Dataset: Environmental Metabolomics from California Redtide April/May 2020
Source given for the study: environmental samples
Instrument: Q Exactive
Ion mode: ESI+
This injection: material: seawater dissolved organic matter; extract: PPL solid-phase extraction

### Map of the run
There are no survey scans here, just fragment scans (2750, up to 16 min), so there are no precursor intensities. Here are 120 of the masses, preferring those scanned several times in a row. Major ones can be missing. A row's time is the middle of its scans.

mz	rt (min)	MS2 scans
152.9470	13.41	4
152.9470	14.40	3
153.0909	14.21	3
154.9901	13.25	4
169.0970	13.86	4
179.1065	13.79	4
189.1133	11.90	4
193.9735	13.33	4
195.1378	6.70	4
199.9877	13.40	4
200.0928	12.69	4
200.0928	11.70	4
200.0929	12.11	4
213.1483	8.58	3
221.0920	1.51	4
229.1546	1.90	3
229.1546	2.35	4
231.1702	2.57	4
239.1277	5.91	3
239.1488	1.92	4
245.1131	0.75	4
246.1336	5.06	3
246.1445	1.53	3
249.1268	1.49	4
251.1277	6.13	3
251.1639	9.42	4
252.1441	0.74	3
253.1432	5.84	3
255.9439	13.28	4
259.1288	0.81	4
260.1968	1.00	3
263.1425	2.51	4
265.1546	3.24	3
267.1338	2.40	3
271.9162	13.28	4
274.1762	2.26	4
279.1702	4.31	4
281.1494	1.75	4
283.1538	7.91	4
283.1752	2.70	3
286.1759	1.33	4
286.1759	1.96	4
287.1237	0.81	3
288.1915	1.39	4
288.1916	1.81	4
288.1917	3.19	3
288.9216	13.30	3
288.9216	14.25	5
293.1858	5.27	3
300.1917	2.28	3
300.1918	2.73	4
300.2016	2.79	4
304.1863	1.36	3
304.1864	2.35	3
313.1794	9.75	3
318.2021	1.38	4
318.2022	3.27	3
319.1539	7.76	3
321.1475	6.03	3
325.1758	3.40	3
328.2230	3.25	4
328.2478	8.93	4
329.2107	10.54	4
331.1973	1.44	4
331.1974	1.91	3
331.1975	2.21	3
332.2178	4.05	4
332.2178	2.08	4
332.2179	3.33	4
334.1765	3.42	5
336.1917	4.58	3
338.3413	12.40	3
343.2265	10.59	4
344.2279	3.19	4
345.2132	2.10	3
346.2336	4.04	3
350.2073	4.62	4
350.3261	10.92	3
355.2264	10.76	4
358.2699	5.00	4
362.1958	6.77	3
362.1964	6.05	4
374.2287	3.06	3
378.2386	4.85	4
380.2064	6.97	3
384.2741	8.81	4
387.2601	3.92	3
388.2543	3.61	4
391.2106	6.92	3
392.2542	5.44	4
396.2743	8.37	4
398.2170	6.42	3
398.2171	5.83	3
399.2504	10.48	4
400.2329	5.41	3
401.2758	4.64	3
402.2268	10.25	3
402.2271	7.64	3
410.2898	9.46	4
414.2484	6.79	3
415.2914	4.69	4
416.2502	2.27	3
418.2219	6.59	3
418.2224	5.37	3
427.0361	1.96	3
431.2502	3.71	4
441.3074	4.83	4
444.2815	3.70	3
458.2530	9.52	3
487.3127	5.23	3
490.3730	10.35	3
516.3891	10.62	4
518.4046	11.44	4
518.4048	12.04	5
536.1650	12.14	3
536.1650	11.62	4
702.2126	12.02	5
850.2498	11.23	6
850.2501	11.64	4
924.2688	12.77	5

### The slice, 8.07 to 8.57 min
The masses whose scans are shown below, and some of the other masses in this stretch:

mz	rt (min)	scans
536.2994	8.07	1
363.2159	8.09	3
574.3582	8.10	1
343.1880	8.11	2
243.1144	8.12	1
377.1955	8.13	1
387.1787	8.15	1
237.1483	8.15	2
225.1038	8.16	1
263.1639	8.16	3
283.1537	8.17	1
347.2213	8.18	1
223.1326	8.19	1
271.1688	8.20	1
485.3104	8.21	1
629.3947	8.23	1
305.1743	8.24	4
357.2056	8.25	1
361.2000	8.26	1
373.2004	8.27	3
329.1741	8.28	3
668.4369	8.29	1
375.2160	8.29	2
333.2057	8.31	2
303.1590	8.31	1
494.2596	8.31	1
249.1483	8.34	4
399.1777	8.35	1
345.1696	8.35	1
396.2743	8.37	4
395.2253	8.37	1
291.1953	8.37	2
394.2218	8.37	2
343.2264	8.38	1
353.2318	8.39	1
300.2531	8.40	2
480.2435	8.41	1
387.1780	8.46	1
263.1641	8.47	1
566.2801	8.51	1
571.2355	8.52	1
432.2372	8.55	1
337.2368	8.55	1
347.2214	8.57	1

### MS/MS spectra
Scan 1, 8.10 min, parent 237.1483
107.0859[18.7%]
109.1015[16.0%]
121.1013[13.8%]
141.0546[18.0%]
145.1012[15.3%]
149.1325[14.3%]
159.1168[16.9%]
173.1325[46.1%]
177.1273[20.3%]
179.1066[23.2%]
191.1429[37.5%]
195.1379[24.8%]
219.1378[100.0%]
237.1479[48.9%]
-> C14H21O3+; most likely C14H20O3 as [M+H]+. No structure assigned. (p = 0.92).
Assigned peaks: 237.1479 precursor; 219.1378 C14H19O2+ (loss of H2O); 195.1379 C12H19O2+ (loss of C2H2O); 191.1429 C13H19O+ (loss of CH2O2); 179.1066 C11H15O2+ (loss of C3H6O); 177.1273 C12H17O+ (loss of C2H4O2); 173.1325 C13H17+ (loss of CH2O2 + H2O); 159.1168 C12H15+ (loss of C2H6O3); 149.1325 C11H17+ (loss of C3H4O3); 145.1012 C11H13+ (loss of C3H8O3); 141.0546 C7H9O3+ (loss of C7H12); 109.1015 C8H13+ (loss of C6H8O3); 107.0859 C8H11+ (loss of C6H10O3)

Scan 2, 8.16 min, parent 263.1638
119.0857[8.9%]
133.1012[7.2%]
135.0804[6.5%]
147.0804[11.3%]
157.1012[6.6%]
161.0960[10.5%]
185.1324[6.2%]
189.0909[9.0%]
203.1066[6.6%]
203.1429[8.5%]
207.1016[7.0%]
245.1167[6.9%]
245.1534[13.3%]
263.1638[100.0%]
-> Ion formula C16H23O3+; adduct and structure open. (p = 1.00).
Assigned peaks: 263.1638 precursor; 245.1534 C16H21O2+ (loss of H2O); 207.1016 C12H15O3+ (loss of C4H8); 203.1429 C14H19O+ (loss of C2H4O2); 203.1066 C13H15O2+ (loss of C3H8O); 189.0909 C12H13O2+ (loss of C4H10O); 185.1324 C14H17+ (loss of C2H6O3); 161.0960 C11H13O+ (loss of C5H10O2); 157.1012 C12H13+ (loss of C4H10O3); 147.0804 C10H11O+ (loss of C6H12O2); 135.0804 C9H11O+ (loss of C7H12O2); 119.0857 C9H11+ (loss of C7H12O3)

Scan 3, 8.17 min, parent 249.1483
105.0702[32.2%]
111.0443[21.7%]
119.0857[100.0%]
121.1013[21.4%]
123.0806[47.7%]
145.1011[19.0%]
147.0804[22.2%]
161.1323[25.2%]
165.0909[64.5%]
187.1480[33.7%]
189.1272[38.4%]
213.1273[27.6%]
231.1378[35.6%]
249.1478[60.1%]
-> C15H21O3+; most likely C15H20O3 as [M+H]+. No structure assigned. (p = 0.78).
Assigned peaks: 249.1478 precursor; 231.1378 C15H19O2+ (loss of H2O); 213.1273 C15H17O+ (loss of 2 H2O); 189.1272 C13H17O+ (loss of C2H4O2); 187.1480 C14H19+ (loss of CH2O3); 165.0909 C10H13O2+ (loss of C5H8O); 161.1323 C12H17+ (loss of C3H4O3); 147.0804 C10H11O+ (loss of C5H10O2); 145.1011 C11H13+ (loss of C4H8O3); 123.0806 C8H11O+ (loss of C7H10O2); 119.0857 C9H11+ (loss of C6H10O3); 111.0443 C6H7O2+ (loss of C9H14O); 105.0702 C8H9+ (loss of C7H12O3)

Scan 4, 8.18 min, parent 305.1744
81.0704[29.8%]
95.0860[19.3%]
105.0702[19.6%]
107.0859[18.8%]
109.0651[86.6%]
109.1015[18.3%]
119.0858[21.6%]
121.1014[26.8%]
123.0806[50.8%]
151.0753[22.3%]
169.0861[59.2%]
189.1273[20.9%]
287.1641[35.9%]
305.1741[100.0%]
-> Ion formula C18H25O4+; adduct and structure open. (p = 1.00).
Assigned peaks: 305.1741 precursor; 287.1641 C18H23O3+ (loss of H2O); 189.1273 C13H17O+ (loss of C5H8O3); 169.0861 C9H13O3+ (loss of C9H12O); 151.0753 C9H11O2+ (loss of C9H14O2); 123.0806 C8H11O+ (loss of C10H14O3); 119.0858 C9H11+ (loss of C9H14O4); 109.1015 C8H13+ (loss of C10H12O4); 109.0651 C7H9O+ (loss of C11H16O3); 107.0859 C8H11+ (loss of C10H14O4); 105.0702 C8H9+; 95.0860 C7H11+; 81.0704 C6H9+

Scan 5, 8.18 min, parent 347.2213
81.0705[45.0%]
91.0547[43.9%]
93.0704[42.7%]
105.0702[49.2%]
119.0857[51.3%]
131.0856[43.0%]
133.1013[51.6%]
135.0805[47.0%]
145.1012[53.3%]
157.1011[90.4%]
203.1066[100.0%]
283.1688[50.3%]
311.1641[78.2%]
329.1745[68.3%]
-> Ion formula C21H31O4+; adduct and structure open. (p = 1.00).
Assigned peaks: 283.1688 C19H23O2+; 203.1066 C13H15O2+ (loss of C8H16O2); 157.1011 C12H13+ (loss of C9H18O4); 145.1012 C11H13+; 135.0805 C9H11O+; 131.0856 C10H11+; 119.0857 C9H11+; 105.0702 C8H9+; 93.0704 C7H9+; 91.0547 C7H7+; 81.0705 C6H9+

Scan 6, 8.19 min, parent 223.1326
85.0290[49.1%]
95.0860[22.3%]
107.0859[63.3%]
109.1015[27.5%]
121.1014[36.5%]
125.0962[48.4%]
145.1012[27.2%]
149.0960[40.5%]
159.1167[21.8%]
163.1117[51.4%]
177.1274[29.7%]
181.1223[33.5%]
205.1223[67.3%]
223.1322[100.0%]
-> Ion formula C13H19O3+; adduct and structure open. (p = 1.00).
Assigned peaks: 223.1322 precursor; 205.1223 C13H17O2+ (loss of H2O); 181.1223 C11H17O2+ (loss of C2H2O); 177.1274 C12H17O+ (loss of CH2O2); 163.1117 C11H15O+ (loss of C2H4O2); 159.1167 C12H15+ (loss of CH2O2 + H2O); 149.0960 C10H13O+ (loss of C3H6O2); 145.1012 C11H13+ (loss of C2H6O3); 125.0962 C8H13O+ (loss of C5H6O2); 109.1015 C8H13+ (loss of C5H6O3); 107.0859 C8H11+ (loss of C5H8O3); 95.0860 C7H11+ (loss of C6H8O3); 85.0290 C4H5O2+ (loss of C9H14O)

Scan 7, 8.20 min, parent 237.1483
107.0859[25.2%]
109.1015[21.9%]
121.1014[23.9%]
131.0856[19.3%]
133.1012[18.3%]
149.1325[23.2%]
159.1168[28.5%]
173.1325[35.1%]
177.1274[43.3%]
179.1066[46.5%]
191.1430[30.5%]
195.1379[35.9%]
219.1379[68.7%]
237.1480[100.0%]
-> C14H21O3+; most likely C14H20O3 as [M+H]+. No structure assigned. (p = 0.76).
Assigned peaks: 237.1480 precursor; 219.1379 C14H19O2+ (loss of H2O); 195.1379 C12H19O2+ (loss of C2H2O); 191.1430 C13H19O+ (loss of CH2O2); 179.1066 C11H15O2+ (loss of C3H6O); 177.1274 C12H17O+ (loss of C2H4O2); 173.1325 C13H17+ (loss of CH2O2 + H2O); 159.1168 C12H15+ (loss of C2H6O3); 149.1325 C11H17+ (loss of C3H4O3); 131.0856 C10H11+ (loss of C4H10O3); 109.1015 C8H13+ (loss of C6H8O3); 107.0859 C8H11+ (loss of C6H10O3)

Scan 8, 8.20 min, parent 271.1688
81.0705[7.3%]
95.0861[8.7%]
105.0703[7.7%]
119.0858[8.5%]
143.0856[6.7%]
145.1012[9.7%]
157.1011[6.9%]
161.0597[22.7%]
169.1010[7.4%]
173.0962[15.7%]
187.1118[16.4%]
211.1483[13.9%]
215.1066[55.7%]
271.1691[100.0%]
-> Ion formula C18H23O2+; adduct and structure open. (p = 1.00).
Assigned peaks: 271.1691 precursor; 215.1066 C14H15O2+ (loss of C4H8); 211.1483 C16H19+ (loss of C2H4O2); 187.1118 C13H15O+ (loss of C5H8O); 173.0962 C12H13O+ (loss of C6H10O); 169.1010 C13H13+ (loss of C5H10O2); 161.0597 C10H9O2+ (loss of C8H14); 157.1011 C12H13+ (loss of C6H10O2); 145.1012 C11H13+ (loss of C7H10O2); 143.0856 C11H11+ (loss of C7H12O2); 119.0858 C9H11+ (loss of C9H12O2); 105.0703 C8H9+ (loss of C10H14O2); 95.0861 C7H11+ (loss of C11H12O2); 81.0705 C6H9+ (loss of C12H14O2)

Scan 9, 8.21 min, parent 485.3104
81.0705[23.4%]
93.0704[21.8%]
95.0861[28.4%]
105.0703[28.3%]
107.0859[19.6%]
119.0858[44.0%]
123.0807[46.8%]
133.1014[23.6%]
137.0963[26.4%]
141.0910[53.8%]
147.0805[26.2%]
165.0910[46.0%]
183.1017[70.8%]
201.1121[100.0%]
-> C26H45O8+; most likely C26H44O8 as [M+H]+. No structure assigned. (p = 0.94).
Assigned peaks: 201.1121 C10H17O4+; 183.1017 C10H15O3+; 165.0910 C10H13O2+; 147.0805 C10H11O+; 141.0910 C8H13O2+; 137.0963 C9H13O+; 123.0807 C8H11O+; 119.0858 C9H11+; 107.0859 C8H11+; 105.0703 C8H9+; 95.0861 C7H11+; 93.0704 C7H9+; 81.0705 C6H9+

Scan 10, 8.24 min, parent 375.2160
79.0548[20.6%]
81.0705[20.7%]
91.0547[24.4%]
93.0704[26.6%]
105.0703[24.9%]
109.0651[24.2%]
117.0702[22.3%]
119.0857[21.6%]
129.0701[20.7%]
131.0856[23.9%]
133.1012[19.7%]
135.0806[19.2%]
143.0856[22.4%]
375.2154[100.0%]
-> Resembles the [M+H]+ spectrum of Canrenoic acid (CC12CCC(=O)C=C1C=CC1C2CCC2(C)C1CCC2(O)CCC(=O)O, m/z 359.2217); the precursor differs by +O. 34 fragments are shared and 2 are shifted. Formula C22H30O5, [M+H]+. Reads as an extra oxygen (hydroxylated or oxidized form). The link is tentative.
Assigned peaks: 375.2154 precursor; 143.0856 C11H11+; 135.0806 C9H11O+; 131.0856 C10H11+; 129.0701 C10H9+; 119.0857 C9H11+; 117.0702 C9H9+; 109.0651 C7H9O+; 105.0703 C8H9+; 93.0704 C7H9+; 91.0547 C7H7+; 81.0705 C6H9+; 79.0548 C6H7+

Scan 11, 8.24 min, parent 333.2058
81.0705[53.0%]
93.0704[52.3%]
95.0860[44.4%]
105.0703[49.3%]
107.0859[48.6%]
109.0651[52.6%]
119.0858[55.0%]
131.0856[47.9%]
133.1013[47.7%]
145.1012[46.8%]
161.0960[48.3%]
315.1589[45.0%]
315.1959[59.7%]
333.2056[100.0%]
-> Ion formula C20H29O4+; adduct and structure open. (p = 1.00).
Assigned peaks: 333.2056 precursor; 315.1959 C20H27O3+ (loss of H2O); 161.0960 C11H13O+ (loss of C9H16O3); 145.1012 C11H13+ (loss of C9H16O4); 131.0856 C10H11+; 119.0858 C9H11+; 109.0651 C7H9O+; 107.0859 C8H11+; 105.0703 C8H9+; 95.0860 C7H11+; 93.0704 C7H9+; 81.0705 C6H9+

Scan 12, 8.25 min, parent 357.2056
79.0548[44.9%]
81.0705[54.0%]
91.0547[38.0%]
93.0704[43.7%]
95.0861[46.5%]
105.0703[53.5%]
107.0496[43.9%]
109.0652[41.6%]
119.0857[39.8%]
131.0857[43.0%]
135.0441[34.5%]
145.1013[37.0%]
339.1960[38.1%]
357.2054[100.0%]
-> Ion formula C22H29O4+; adduct and structure open. (p = 1.00).
Assigned peaks: 357.2054 precursor; 339.1960 C22H27O3+ (loss of H2O); 145.1013 C11H13+; 135.0441 C8H7O2+; 131.0857 C10H11+; 119.0857 C9H11+; 109.0652 C7H9O+; 107.0496 C7H7O+; 105.0703 C8H9+; 95.0861 C7H11+; 93.0704 C7H9+; 91.0547 C7H7+; 81.0705 C6H9+; 79.0548 C6H7+

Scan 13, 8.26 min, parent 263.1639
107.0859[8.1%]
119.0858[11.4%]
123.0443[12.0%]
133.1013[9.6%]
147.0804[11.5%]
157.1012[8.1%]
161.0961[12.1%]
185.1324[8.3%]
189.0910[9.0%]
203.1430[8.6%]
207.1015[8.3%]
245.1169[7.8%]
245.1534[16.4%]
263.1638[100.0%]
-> Ion formula C16H23O3+; adduct and structure open. (p = 1.00).
Assigned peaks: 263.1638 precursor; 245.1534 C16H21O2+ (loss of H2O); 207.1015 C12H15O3+ (loss of C4H8); 203.1430 C14H19O+ (loss of C2H4O2); 189.0910 C12H13O2+ (loss of C4H10O); 185.1324 C14H17+ (loss of C2H6O3); 161.0961 C11H13O+ (loss of C5H10O2); 157.1012 C12H13+ (loss of C4H10O3); 147.0804 C10H11O+ (loss of C6H12O2); 123.0443 C7H7O2+ (loss of C9H16O); 119.0858 C9H11+ (loss of C7H12O3); 107.0859 C8H11+ (loss of C8H12O3)

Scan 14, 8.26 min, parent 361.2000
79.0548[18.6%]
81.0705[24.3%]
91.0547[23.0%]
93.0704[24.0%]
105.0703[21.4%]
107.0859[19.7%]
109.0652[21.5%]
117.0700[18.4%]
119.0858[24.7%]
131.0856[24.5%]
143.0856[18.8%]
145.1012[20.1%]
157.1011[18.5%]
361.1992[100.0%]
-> Ion formula C21H29O5+; adduct and structure open. (p = 1.00).
Assigned peaks: 361.1992 precursor; 157.1011 C12H13+; 145.1012 C11H13+; 143.0856 C11H11+; 131.0856 C10H11+; 119.0858 C9H11+; 117.0700 C9H9+; 109.0652 C7H9O+; 107.0859 C8H11+; 105.0703 C8H9+; 93.0704 C7H9+; 91.0547 C7H7+; 81.0705 C6H9+; 79.0548 C6H7+

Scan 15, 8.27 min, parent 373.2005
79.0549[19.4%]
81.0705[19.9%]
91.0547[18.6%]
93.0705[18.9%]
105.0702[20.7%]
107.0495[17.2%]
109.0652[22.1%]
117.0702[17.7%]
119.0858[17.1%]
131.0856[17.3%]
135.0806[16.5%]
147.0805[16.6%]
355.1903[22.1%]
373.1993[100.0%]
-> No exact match. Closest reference: Canrenoic acid, CC12CCC(=O)C=C1C=CC1C2CCC2(C)C1CCC2(O)CCC(=O)O ([M+H]+ 359.2217), shifted by +13.9793 (+O -H2). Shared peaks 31, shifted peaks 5. Likely C22H28O5, observed as [M+H]+. Treat the relationship as a lead only.
Assigned peaks: 373.1993 precursor; 147.0805 C10H11O+; 135.0806 C9H11O+; 131.0856 C10H11+; 119.0858 C9H11+; 117.0702 C9H9+; 109.0652 C7H9O+; 107.0495 C7H7O+; 105.0702 C8H9+; 93.0705 C7H9+; 91.0547 C7H7+; 81.0705 C6H9+; 79.0549 C6H7+

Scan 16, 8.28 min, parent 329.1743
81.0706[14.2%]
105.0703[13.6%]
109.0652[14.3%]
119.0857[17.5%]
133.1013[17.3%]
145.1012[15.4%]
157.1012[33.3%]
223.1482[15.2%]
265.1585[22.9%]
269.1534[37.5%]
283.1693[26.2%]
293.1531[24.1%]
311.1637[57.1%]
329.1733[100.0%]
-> Ion formula C20H25O4+; adduct and structure open. (p = 1.00).
Assigned peaks: 329.1733 precursor; 311.1637 C20H23O3+ (loss of H2O); 293.1531 C20H21O2+ (loss of 2 H2O); 283.1693 C19H23O2+ (loss of CH2O2); 269.1534 C18H21O2+ (loss of C2H4O2); 265.1585 C19H21O+ (loss of CH2O2 + H2O); 223.1482 C17H19+ (loss of C3H6O4); 157.1012 C12H13+ (loss of C8H12O4); 145.1012 C11H13+ (loss of C9H12O4); 119.0857 C9H11+; 109.0652 C7H9O+; 105.0703 C8H9+; 81.0706 C6H9+

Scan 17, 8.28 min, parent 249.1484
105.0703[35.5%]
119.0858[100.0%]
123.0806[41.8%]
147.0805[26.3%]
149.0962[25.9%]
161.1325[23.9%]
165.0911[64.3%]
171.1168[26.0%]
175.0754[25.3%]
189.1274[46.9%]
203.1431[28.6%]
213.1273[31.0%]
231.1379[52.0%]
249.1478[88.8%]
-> C15H21O3+; most likely C15H20O3 as [M+H]+. No structure assigned. (p = 0.78).
Assigned peaks: 249.1478 precursor; 231.1379 C15H19O2+ (loss of H2O); 213.1273 C15H17O+ (loss of 2 H2O); 203.1431 C14H19O+ (loss of CH2O2); 189.1274 C13H17O+ (loss of C2H4O2); 175.0754 C11H11O2+ (loss of C4H10O); 171.1168 C13H15+ (loss of C2H6O3); 165.0911 C10H13O2+ (loss of C5H8O); 161.1325 C12H17+ (loss of C3H4O3); 149.0962 C10H13O+ (loss of C5H8O2); 147.0805 C10H11O+ (loss of C5H10O2); 123.0806 C8H11O+ (loss of C7H10O2); 119.0858 C9H11+ (loss of C6H10O3); 105.0703 C8H9+ (loss of C7H12O3)

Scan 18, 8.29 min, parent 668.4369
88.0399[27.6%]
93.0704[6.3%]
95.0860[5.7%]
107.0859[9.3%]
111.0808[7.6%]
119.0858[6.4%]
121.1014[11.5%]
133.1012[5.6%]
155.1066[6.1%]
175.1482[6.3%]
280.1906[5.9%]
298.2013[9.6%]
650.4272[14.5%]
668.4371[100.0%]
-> Ion formula C36H62NO10+; adduct and structure open. (p = 0.99).
Assigned peaks: 668.4371 precursor; 650.4272 C36H60NO9+ (loss of H2O); 298.2013 C16H28NO4+; 280.1906 C16H26NO3+; 175.1482 C13H19+; 155.1066 C9H15O2+; 119.0858 C9H11+; 111.0808 C7H11O+; 107.0859 C8H11+; 95.0860 C7H11+; 93.0704 C7H9+; 88.0399 C3H6NO2+

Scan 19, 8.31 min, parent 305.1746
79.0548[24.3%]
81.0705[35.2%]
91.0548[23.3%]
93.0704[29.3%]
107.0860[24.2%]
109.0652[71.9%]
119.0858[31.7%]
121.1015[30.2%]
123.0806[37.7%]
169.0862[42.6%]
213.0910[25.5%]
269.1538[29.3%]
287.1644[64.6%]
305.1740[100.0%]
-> Ion formula C18H25O4+; adduct and structure open. (p = 1.00).
Assigned peaks: 305.1740 precursor; 287.1644 C18H23O3+ (loss of H2O); 269.1538 C18H21O2+ (loss of 2 H2O); 169.0862 C9H13O3+ (loss of C9H12O); 123.0806 C8H11O+ (loss of C10H14O3); 119.0858 C9H11+ (loss of C9H14O4); 109.0652 C7H9O+ (loss of C11H16O3); 107.0860 C8H11+ (loss of C10H14O4); 93.0704 C7H9+; 91.0548 C7H7+; 81.0705 C6H9+; 79.0548 C6H7+

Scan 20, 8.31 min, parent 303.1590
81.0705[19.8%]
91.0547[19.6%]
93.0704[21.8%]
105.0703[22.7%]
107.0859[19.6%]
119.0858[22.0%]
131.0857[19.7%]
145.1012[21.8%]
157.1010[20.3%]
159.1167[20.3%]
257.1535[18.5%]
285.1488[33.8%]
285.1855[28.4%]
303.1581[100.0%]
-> Ion formula C18H23O4+; adduct and structure open. (p = 1.00).
Assigned peaks: 303.1581 precursor; 285.1488 C18H21O3+ (loss of H2O); 257.1535 C17H21O2+ (loss of CH2O2); 159.1167 C12H15+ (loss of C6H8O4); 157.1010 C12H13+ (loss of C6H10O4); 145.1012 C11H13+ (loss of C7H10O4); 131.0857 C10H11+ (loss of C8H12O4); 119.0858 C9H11+ (loss of C9H12O4); 107.0859 C8H11+ (loss of C10H12O4); 105.0703 C8H9+ (loss of C10H14O4); 93.0704 C7H9+; 91.0547 C7H7+; 81.0705 C6H9+

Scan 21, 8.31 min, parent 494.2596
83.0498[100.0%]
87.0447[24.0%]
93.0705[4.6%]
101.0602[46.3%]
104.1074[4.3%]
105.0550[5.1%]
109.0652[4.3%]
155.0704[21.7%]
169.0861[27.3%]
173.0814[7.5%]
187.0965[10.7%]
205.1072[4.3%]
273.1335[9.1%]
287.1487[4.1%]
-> C22H40NO11+; most likely C22H36O11 as [M+NH4]+. No structure assigned. (p = 0.98). Likely class: Carboxylic acids and derivatives.
Assigned peaks: 287.1487 C14H23O6+; 273.1335 C13H21O6+; 205.1072 C9H17O5+; 187.0965 C9H15O4+; 173.0814 C8H13O4+; 169.0861 C9H13O3+; 155.0704 C8H11O3+; 109.0652 C7H9O+; 105.0550 C4H9O3+; 101.0602 C5H9O2+; 93.0705 C7H9+; 87.0447 C4H7O2+; 83.0498 C5H7O+

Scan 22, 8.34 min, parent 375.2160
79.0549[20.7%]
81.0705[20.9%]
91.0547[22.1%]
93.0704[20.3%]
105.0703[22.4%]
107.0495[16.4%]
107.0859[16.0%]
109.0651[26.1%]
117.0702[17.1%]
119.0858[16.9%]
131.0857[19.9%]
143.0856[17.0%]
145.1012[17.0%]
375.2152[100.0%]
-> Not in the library, but it fragments like Canrenoic acid (CC12CCC(=O)C=C1C=CC1C2CCC2(C)C1CCC2(O)CCC(=O)O) offset by +15.9949 = +O. 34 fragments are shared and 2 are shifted. Ion C22H31O5+, neutral C22H30O5. Most simply an extra oxygen (hydroxylated or oxidized form), position undetermined. Treat the relationship as a lead only.
Assigned peaks: 375.2152 precursor; 145.1012 C11H13+; 143.0856 C11H11+; 131.0857 C10H11+; 119.0858 C9H11+; 117.0702 C9H9+; 109.0651 C7H9O+; 107.0859 C8H11+; 107.0495 C7H7O+; 105.0703 C8H9+; 93.0704 C7H9+; 91.0547 C7H7+; 81.0705 C6H9+; 79.0549 C6H7+

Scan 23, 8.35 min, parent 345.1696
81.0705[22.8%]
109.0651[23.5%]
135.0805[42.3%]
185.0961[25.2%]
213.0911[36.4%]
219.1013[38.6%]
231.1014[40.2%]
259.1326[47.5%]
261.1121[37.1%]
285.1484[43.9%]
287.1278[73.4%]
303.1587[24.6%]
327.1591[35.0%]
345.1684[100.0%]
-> Ion formula C20H25O5+; adduct and structure open. (p = 1.00).
Assigned peaks: 345.1684 precursor; 327.1591 C20H23O4+ (loss of H2O); 303.1587 C18H23O4+ (loss of C2H2O); 287.1278 C17H19O4+ (loss of C3H6O); 285.1484 C18H21O3+ (loss of C2H4O2); 261.1121 C15H17O4+ (loss of C5H8O); 259.1326 C16H19O3+ (loss of C4H6O2); 231.1014 C14H15O3+ (loss of C6H10O2); 219.1013 C13H15O3+ (loss of C7H10O2); 213.0911 C14H13O2+ (loss of C6H12O3); 185.0961 C13H13O+ (loss of C7H12O4); 135.0805 C9H11O+; 109.0651 C7H9O+; 81.0705 C6H9+

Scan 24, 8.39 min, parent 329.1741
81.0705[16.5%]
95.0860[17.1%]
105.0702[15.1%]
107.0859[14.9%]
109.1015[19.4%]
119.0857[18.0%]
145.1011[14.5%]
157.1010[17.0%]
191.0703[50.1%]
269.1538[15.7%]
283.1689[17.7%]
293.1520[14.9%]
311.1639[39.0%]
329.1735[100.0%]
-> Formula only (level 4): ion C20H25O4+; adduct uncertain.
Assigned peaks: 329.1735 precursor; 311.1639 C20H23O3+ (loss of H2O); 283.1689 C19H23O2+ (loss of CH2O2); 269.1538 C18H21O2+ (loss of C2H4O2); 191.0703 C11H11O3+ (loss of C9H14O); 157.1010 C12H13+ (loss of C8H12O4); 145.1011 C11H13+ (loss of C9H12O4); 119.0857 C9H11+; 109.1015 C8H13+; 107.0859 C8H11+; 105.0702 C8H9+; 95.0860 C7H11+; 81.0705 C6H9+

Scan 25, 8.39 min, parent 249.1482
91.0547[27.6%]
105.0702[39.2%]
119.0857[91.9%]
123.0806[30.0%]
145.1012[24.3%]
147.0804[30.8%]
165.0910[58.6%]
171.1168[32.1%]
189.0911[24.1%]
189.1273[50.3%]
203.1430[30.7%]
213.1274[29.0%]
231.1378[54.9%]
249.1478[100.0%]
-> C15H21O3+; most likely C15H20O3 as [M+H]+. No structure assigned. (p = 0.78).
Assigned peaks: 249.1478 precursor; 231.1378 C15H19O2+ (loss of H2O); 213.1274 C15H17O+ (loss of 2 H2O); 203.1430 C14H19O+ (loss of CH2O2); 189.1273 C13H17O+ (loss of C2H4O2); 189.0911 C12H13O2+ (loss of C3H8O); 171.1168 C13H15+ (loss of C2H6O3); 165.0910 C10H13O2+ (loss of C5H8O); 147.0804 C10H11O+ (loss of C5H10O2); 145.1012 C11H13+ (loss of C4H8O3); 123.0806 C8H11O+ (loss of C7H10O2); 119.0857 C9H11+ (loss of C6H10O3); 105.0702 C8H9+ (loss of C7H12O3); 91.0547 C7H7+ (loss of C8H14O3)

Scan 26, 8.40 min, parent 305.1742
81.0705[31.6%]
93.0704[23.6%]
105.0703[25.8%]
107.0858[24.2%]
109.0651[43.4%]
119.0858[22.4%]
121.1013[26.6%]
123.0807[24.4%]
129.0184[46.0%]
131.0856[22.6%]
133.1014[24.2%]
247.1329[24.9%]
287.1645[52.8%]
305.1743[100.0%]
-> Ion formula C18H25O4+; adduct and structure open. (p = 1.00).
Assigned peaks: 305.1743 precursor; 287.1645 C18H23O3+ (loss of H2O); 247.1329 C15H19O3+ (loss of C3H6O); 131.0856 C10H11+ (loss of C8H14O4); 129.0184 C5H5O4+ (loss of C13H20); 123.0807 C8H11O+ (loss of C10H14O3); 119.0858 C9H11+ (loss of C9H14O4); 109.0651 C7H9O+ (loss of C11H16O3); 107.0858 C8H11+ (loss of C10H14O4); 105.0703 C8H9+; 93.0704 C7H9+; 81.0705 C6H9+

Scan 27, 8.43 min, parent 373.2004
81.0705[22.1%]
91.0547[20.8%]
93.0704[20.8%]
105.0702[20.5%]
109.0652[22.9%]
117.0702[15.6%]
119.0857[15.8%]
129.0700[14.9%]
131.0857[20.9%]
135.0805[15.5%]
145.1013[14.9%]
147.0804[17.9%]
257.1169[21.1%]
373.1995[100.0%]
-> Level 3: related to the [M+H]+ ion of Canrenoic acid, CC12CCC(=O)C=C1C=CC1C2CCC2(C)C1CCC2(O)CCC(=O)O, with +O -H2 (+13.9793 Da). 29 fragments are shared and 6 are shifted. Likely C22H28O5, observed as [M+H]+. Treat the relationship as a lead only.
Assigned peaks: 373.1995 precursor; 147.0804 C10H11O+; 145.1013 C11H13+; 135.0805 C9H11O+; 131.0857 C10H11+; 129.0700 C10H9+; 119.0857 C9H11+; 117.0702 C9H9+; 109.0652 C7H9O+; 105.0702 C8H9+; 93.0704 C7H9+; 91.0547 C7H7+; 81.0705 C6H9+

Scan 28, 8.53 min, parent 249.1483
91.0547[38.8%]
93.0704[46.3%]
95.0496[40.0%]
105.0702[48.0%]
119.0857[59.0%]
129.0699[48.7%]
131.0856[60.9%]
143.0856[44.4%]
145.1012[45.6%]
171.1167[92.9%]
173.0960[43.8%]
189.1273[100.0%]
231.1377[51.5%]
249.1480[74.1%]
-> Ion formula C15H21O3+; adduct and structure open. (p = 1.00).
Assigned peaks: 249.1480 precursor; 231.1377 C15H19O2+ (loss of H2O); 189.1273 C13H17O+ (loss of C2H4O2); 173.0960 C12H13O+ (loss of C3H8O2); 171.1167 C13H15+ (loss of C2H6O3); 145.1012 C11H13+ (loss of C4H8O3); 143.0856 C11H11+ (loss of C4H10O3); 131.0856 C10H11+ (loss of C5H10O3); 129.0699 C10H9+ (loss of C5H12O3); 119.0857 C9H11+ (loss of C6H10O3); 105.0702 C8H9+ (loss of C7H12O3); 95.0496 C6H7O+ (loss of C9H14O2); 93.0704 C7H9+ (loss of C8H12O3); 91.0547 C7H7+ (loss of C8H14O3)

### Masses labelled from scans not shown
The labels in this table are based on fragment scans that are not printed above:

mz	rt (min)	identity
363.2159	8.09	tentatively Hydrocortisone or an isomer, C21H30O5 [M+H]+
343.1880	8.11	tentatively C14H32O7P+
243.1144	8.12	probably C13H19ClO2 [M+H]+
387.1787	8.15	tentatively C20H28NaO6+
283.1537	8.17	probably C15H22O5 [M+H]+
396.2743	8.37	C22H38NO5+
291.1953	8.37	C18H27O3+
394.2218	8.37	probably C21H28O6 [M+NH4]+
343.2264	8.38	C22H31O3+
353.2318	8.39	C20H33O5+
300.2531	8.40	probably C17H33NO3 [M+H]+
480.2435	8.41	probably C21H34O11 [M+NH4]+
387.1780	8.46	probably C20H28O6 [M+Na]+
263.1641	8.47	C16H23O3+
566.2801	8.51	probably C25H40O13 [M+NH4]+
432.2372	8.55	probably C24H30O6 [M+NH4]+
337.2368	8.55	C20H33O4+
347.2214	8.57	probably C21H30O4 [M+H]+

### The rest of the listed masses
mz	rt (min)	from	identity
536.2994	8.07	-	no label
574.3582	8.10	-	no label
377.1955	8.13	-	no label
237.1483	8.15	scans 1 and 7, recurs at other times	probably C14H20O3 [M+H]+ (perhaps background, or a peak's tail)
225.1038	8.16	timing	probably [M+H-H2O]+ of the molecule that gives 243.1144 (C13H19ClO2)
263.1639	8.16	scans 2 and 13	C16H23O3+
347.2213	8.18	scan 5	C21H31O4+
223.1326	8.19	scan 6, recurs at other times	C13H19O3+ (perhaps background, or a peak's tail)
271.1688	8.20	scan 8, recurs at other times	C18H23O2+ (perhaps background, or a peak's tail)
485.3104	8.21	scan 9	probably C26H44O8 [M+H]+
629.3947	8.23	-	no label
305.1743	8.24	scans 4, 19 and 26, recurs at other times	C18H25O4+ (perhaps background, or a peak's tail)
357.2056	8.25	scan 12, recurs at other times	C22H29O4+ (perhaps background, or a peak's tail)
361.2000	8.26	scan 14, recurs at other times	C21H29O5+ (perhaps background, or a peak's tail)
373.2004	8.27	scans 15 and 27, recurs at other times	probably C22H28O5 [M+H]+ (perhaps background, or a peak's tail)
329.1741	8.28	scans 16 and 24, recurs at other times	C20H25O4+ (perhaps background, or a peak's tail)
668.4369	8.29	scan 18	C36H62NO10+
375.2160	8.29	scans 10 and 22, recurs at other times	probably C22H30O5 [M+H]+ (perhaps background, or a peak's tail)
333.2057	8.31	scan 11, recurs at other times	C20H29O4+ (perhaps background, or a peak's tail)
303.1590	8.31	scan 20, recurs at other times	C18H23O4+ (perhaps background, or a peak's tail)
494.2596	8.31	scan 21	probably C22H36O11 [M+NH4]+
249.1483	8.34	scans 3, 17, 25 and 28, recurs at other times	probably C15H20O3 [M+H]+ (perhaps background, or a peak's tail)
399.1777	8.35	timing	probably [M+Na]+ of the molecule that gives 394.2218 (C21H28O6)
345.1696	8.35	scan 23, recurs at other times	C20H25O5+ (perhaps background, or a peak's tail)
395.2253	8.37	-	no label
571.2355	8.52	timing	probably [M+Na]+ of the molecule that gives 566.2801 (C25H40O13)

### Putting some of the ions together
- At 8.12 min, 2 masses probably come from one molecule, C13H19ClO2: 243.1144 [M+H]+ and 225.1038 [M+H-H2O]+.
- At 8.37 min, 2 masses probably come from one molecule, C21H28O6: 394.2218 [M+NH4]+ and 399.1777 [M+Na]+.
- At 8.51 min, 2 masses probably come from one molecule, C25H40O13: 566.2801 [M+NH4]+ and 571.2355 [M+Na]+.